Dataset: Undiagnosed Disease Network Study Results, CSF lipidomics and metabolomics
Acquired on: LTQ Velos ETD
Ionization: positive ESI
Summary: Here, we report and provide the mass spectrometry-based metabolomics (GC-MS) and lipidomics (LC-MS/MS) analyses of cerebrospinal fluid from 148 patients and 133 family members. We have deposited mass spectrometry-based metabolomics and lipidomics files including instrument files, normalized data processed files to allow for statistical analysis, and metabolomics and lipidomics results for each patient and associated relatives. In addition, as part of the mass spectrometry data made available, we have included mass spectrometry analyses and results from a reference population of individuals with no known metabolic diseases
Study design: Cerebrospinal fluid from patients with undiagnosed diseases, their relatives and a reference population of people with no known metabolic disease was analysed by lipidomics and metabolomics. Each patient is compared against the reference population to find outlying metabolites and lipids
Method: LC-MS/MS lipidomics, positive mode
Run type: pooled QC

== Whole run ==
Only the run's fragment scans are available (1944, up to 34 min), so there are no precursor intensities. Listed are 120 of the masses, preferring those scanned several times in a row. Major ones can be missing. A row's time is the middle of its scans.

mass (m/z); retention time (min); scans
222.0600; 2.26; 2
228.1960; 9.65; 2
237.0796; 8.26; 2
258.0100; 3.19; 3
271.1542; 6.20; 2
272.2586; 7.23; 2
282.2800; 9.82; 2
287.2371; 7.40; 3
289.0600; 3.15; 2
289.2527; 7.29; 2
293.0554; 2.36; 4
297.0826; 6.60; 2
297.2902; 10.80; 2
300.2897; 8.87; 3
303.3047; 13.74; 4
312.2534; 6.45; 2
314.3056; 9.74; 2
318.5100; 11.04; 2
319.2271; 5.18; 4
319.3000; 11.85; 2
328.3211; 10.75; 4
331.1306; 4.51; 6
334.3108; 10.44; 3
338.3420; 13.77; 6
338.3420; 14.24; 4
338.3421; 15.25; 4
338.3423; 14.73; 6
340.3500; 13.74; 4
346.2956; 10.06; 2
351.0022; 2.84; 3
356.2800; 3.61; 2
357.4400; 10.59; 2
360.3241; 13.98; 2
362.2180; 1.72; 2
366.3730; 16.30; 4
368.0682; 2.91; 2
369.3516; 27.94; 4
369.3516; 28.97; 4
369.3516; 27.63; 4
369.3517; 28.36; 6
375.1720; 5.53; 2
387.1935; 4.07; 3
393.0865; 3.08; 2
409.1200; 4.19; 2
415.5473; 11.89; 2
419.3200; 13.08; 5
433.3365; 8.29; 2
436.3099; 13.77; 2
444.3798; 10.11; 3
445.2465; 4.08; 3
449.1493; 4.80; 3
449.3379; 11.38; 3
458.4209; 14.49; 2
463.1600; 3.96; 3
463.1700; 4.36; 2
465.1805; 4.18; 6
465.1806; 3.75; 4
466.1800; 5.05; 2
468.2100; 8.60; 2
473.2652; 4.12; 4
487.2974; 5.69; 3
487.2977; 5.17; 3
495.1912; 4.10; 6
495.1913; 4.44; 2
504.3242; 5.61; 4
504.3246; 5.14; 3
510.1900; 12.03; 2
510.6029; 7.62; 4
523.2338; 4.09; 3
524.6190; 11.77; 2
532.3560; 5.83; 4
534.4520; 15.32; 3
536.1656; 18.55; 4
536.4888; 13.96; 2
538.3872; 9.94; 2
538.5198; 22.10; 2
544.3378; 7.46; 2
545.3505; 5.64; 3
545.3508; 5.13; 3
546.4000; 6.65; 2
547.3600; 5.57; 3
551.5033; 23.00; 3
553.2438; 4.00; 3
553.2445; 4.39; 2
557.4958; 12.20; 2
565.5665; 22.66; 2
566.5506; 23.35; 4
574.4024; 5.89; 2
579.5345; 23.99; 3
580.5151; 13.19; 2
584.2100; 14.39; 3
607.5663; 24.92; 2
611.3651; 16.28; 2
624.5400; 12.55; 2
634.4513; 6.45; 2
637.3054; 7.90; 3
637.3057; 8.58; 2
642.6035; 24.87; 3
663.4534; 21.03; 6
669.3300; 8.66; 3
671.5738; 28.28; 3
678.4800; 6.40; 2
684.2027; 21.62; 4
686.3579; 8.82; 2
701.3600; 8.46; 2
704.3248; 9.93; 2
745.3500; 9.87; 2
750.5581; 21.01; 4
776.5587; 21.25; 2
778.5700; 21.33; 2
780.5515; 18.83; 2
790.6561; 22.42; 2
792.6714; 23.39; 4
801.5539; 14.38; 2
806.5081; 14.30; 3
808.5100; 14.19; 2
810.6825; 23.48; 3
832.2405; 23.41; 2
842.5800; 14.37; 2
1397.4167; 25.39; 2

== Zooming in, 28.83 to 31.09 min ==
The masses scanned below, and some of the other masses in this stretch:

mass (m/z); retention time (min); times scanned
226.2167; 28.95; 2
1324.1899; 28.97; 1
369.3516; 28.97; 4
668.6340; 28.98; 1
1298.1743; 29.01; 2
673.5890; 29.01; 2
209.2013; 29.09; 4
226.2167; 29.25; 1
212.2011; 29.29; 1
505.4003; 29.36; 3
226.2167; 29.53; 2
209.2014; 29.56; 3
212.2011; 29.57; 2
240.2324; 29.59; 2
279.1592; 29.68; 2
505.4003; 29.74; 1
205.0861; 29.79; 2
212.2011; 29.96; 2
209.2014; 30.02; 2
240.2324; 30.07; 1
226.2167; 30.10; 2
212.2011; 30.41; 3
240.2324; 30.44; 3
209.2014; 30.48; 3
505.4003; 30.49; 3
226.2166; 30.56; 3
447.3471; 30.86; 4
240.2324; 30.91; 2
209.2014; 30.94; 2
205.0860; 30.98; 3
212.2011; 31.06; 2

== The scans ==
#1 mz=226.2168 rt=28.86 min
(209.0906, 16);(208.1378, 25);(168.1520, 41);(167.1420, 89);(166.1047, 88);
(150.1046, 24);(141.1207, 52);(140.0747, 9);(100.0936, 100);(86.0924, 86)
Ion formula C14H28NO+; adduct and structure open. This scan alone may not settle the call.

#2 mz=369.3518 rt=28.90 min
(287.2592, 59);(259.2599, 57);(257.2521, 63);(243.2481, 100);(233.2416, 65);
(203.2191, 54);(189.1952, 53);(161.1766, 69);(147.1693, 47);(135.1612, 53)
Ion formula C27H45+; adduct and structure open. This scan alone may not settle the call. Much of the strong signal is not assigned to this ion.

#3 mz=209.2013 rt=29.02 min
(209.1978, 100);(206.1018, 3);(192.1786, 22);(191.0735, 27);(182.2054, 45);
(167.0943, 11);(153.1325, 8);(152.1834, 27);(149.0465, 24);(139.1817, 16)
Ion formula probably C13H25N2+. This scan alone may not settle the call.

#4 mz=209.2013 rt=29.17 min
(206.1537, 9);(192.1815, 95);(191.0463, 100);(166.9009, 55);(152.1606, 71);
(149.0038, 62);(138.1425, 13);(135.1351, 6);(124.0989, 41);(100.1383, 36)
Ion formula C13H25N2+; adduct and structure open. This scan alone may not settle the call.

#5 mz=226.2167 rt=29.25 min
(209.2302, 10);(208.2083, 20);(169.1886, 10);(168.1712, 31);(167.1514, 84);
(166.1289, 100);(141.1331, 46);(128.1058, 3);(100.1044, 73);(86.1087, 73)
Ion formula probably C14H28NO+. This scan alone may not settle the call.

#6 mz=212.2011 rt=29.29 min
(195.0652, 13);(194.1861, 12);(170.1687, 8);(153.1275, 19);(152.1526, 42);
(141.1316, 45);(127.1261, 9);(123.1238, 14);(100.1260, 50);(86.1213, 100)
Ion formula probably C13H26NO+.

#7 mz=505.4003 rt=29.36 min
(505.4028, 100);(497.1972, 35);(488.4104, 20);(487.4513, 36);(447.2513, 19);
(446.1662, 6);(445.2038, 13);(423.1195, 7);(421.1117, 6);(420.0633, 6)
Ion formula probably C30H53N2O4+. This scan alone may not settle the call.

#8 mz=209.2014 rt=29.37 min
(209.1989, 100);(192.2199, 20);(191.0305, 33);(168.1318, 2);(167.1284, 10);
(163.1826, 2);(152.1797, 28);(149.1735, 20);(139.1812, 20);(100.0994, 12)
Likely siloxane background ion. This scan alone may not settle the call.

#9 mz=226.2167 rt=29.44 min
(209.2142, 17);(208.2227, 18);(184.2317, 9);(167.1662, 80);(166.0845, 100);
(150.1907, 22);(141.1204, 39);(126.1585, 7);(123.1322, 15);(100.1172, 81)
Ion formula probably C14H28NO+. This scan alone may not settle the call.

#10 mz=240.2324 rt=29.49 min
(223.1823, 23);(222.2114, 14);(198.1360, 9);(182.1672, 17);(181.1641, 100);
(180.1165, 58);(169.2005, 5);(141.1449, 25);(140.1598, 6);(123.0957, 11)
Ion formula probably C15H30NO+. This scan alone may not settle the call.

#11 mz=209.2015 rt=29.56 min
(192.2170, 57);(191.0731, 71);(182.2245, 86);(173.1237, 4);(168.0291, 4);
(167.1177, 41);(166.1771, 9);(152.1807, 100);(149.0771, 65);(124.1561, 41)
Ion formula probably C13H25N2+. This scan alone may not settle the call.

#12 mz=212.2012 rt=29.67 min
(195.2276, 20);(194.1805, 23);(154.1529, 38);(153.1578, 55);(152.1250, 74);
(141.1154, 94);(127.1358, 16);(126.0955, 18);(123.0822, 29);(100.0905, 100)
Ion formula probably C13H26NO+.

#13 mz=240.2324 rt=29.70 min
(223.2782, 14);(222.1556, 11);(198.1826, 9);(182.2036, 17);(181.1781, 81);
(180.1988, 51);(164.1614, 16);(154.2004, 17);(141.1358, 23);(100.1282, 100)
Ion formula probably C15H30NO+. This scan alone may not settle the call.

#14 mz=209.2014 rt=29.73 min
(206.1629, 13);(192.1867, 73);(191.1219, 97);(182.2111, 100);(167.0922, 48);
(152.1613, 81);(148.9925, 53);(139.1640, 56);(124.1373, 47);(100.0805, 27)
Ion formula C13H25N2+; adduct and structure open. This scan alone may not settle the call.

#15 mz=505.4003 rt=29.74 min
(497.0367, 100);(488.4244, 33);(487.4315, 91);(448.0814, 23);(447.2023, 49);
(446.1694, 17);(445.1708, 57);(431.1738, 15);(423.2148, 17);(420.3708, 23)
Ion formula probably C30H53N2O4+. This scan alone may not settle the call. Much of the strong signal is not assigned to this ion.

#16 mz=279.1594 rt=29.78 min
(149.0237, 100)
Ion C16H23O4+, likely [M+H]+ of C16H22O4; structure open. Class: Benzene and substituted derivatives.
Peaks: 149.0237: C8H5O3+ (loss of C8H18O)
Possible structures for C16H22O4 [M+H]+ (probability): Dibutyl phthalate, CCCCOC(=O)c1ccccc1C(=O)OCCCC, p=0.30; Diisobutyl phthalate, CC(C)COC(=O)c1ccccc1C(=O)OCC(C)C, p=0.05; Octyl hydrogen phthalate, CCCCCCCCOC(=O)c1ccccc1C(=O)O, p=0.05; something else, p=0.60

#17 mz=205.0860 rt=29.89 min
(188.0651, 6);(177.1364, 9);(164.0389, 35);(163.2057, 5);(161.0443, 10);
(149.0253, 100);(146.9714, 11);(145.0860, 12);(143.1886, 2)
Ion C12H13O3+, likely [M+H]+ of C12H12O3; structure open. Much of the strong signal is not assigned to this ion.

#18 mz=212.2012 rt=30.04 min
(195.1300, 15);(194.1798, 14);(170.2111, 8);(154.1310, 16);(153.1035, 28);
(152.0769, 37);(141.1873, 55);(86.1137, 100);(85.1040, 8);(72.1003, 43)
Ion formula probably C13H26NO+. This scan alone may not settle the call. Much of the strong signal is not assigned to this ion.

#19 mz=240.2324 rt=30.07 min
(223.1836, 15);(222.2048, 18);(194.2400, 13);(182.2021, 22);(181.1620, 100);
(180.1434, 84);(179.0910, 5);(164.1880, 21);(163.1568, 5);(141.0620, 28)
Ion formula probably C15H30NO+. This scan alone may not settle the call.

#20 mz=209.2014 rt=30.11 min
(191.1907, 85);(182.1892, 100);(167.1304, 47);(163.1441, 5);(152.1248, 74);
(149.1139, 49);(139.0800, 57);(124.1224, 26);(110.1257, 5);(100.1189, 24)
Losses from the precursor: H2O to 191.1907. Formula: undetermined. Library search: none.

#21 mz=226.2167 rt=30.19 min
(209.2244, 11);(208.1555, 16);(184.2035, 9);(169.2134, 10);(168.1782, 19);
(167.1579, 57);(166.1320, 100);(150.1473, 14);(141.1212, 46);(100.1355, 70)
Ion formula probably C14H28NO+. This scan alone may not settle the call.

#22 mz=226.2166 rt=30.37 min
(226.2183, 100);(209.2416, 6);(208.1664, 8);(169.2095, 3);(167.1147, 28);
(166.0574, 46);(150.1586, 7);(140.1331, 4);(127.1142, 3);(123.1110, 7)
Ion formula probably C14H28NO+. This scan alone may not settle the call.

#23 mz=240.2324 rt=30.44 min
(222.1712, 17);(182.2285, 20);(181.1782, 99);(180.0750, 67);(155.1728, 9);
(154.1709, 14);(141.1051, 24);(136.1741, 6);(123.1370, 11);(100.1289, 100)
Ion formula probably C15H30NO+. This scan alone may not settle the call.

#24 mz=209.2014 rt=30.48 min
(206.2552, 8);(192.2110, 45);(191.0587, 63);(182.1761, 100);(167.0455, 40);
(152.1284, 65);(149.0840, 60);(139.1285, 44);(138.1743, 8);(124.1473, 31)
Likely siloxane background ion. This scan alone may not settle the call.

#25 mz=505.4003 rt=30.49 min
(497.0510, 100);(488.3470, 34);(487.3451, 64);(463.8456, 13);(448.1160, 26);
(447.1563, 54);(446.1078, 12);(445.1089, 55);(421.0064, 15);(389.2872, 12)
Ion formula probably C30H53N2O4+. This scan alone may not settle the call.

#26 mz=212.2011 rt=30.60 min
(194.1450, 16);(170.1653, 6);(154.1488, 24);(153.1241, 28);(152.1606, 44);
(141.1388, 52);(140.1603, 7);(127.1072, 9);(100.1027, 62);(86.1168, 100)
Ion formula probably C13H26NO+. This scan alone may not settle the call. Much of the strong signal is not assigned to this ion.

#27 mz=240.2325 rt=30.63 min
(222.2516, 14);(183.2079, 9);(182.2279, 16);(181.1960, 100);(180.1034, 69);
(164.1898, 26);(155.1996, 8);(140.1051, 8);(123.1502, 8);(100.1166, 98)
Ion formula probably C15H30NO+.

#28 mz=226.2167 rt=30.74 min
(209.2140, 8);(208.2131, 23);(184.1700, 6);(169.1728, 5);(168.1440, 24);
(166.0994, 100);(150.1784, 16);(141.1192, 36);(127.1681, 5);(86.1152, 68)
Ion formula probably C14H28NO+. This scan alone may not settle the call.

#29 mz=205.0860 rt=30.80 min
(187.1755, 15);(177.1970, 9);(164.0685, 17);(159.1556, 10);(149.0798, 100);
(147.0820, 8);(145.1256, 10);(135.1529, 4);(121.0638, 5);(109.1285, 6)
Ion formula C12H13O3+; adduct and structure open. This scan alone may not settle the call. Much of the strong signal is not assigned to this ion.

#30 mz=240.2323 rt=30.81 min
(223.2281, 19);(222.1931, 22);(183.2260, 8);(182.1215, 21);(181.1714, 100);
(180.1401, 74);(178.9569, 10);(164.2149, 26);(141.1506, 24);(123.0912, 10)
Ion formula probably C15H30NO+. This scan alone may not settle the call.

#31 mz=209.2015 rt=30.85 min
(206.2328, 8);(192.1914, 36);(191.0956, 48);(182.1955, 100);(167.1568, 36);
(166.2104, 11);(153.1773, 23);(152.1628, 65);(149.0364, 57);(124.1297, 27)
Likely siloxane background ion. This scan alone may not settle the call.

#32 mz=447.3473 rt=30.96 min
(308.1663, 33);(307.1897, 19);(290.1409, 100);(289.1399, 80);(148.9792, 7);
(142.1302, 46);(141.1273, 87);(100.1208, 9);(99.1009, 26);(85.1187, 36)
Ion formula probably C28H47O4+. Much of the strong signal is not assigned to this ion.

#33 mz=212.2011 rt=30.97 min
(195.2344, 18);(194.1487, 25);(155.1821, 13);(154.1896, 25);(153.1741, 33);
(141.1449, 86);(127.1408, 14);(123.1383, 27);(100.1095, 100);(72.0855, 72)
Ion formula probably C13H26NO+. Much of the strong signal is not assigned to this ion.

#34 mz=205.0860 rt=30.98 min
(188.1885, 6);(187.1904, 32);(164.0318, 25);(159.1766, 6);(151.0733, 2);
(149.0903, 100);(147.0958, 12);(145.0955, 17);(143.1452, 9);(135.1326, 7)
Ion formula probably C12H13O3+. This scan alone may not settle the call. Much of the strong signal is not assigned to this ion.

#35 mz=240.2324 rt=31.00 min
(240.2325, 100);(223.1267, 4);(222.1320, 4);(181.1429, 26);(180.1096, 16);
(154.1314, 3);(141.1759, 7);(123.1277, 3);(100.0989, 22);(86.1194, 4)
Ion formula probably C15H30NO+. This scan alone may not settle the call.

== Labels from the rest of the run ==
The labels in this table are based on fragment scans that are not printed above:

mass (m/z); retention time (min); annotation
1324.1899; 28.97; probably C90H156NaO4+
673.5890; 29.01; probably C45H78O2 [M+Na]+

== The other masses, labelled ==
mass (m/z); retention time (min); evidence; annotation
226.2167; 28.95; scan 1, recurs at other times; probably C14H28NO+ (perhaps background, or a peak's tail)
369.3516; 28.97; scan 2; probably C27H45+ (the spectrum may be mixed)
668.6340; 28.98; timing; probably [M+NH4]+ of the molecule that gives 673.5890 (C45H78O2)
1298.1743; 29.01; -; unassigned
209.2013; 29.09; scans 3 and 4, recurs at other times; tentatively C13H25N2+ (perhaps background, or a peak's tail)
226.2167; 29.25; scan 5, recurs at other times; tentatively C14H28NO+ (perhaps background, or a peak's tail)
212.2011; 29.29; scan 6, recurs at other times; tentatively C13H26NO+ (perhaps background, or a peak's tail)
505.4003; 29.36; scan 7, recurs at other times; tentatively C30H53N2O4+ (perhaps background, or a peak's tail)
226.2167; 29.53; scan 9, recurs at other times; tentatively C14H28NO+ (perhaps background, or a peak's tail)
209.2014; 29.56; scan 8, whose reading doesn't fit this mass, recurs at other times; unassigned (perhaps background, or a peak's tail)
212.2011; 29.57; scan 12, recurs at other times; tentatively C13H26NO+ (perhaps background, or a peak's tail)
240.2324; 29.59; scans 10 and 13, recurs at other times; tentatively C15H30NO+ (perhaps background, or a peak's tail)
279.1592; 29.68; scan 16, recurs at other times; probably C16H22O4 [M+H]+ (perhaps background, or a peak's tail)
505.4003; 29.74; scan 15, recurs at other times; tentatively C30H53N2O4+ (the spectrum may be mixed) (perhaps background, or a peak's tail)
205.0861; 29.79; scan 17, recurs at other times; probably C12H12O3 [M+H]+ (the spectrum may be mixed) (perhaps background, or a peak's tail)
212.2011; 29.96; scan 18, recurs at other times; tentatively C13H26NO+ (the spectrum may be mixed) (perhaps background, or a peak's tail)
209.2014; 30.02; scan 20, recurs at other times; unassigned (perhaps background, or a peak's tail)
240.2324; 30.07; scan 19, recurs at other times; tentatively C15H30NO+ (perhaps background, or a peak's tail)
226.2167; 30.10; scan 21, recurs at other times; tentatively C14H28NO+ (perhaps background, or a peak's tail)
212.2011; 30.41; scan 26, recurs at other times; tentatively C13H26NO+ (the spectrum may be mixed) (perhaps background, or a peak's tail)
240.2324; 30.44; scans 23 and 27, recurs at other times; tentatively C15H30NO+ (perhaps background, or a peak's tail)
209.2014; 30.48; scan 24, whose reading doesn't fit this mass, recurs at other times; unassigned (perhaps background, or a peak's tail)
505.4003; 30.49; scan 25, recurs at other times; tentatively C30H53N2O4+ (perhaps background, or a peak's tail)
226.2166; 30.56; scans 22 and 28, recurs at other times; tentatively C14H28NO+ (perhaps background, or a peak's tail)
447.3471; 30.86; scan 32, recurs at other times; tentatively C28H47O4+ (the spectrum may be mixed) (perhaps background, or a peak's tail)
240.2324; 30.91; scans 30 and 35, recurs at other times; tentatively C15H30NO+ (perhaps background, or a peak's tail)
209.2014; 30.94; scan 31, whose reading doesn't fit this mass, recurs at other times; unassigned (perhaps background, or a peak's tail)
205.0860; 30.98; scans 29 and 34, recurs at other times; probably C12H13O3+ (the spectrum may be mixed) (perhaps background, or a peak's tail)
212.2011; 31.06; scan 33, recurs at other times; tentatively C13H26NO+ (the spectrum may be mixed) (perhaps background, or a peak's tail)

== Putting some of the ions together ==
- At 29.01 min, 2 masses probably come from one molecule, C45H78O2: 673.5890 [M+Na]+ and 668.6340 [M+NH4]+.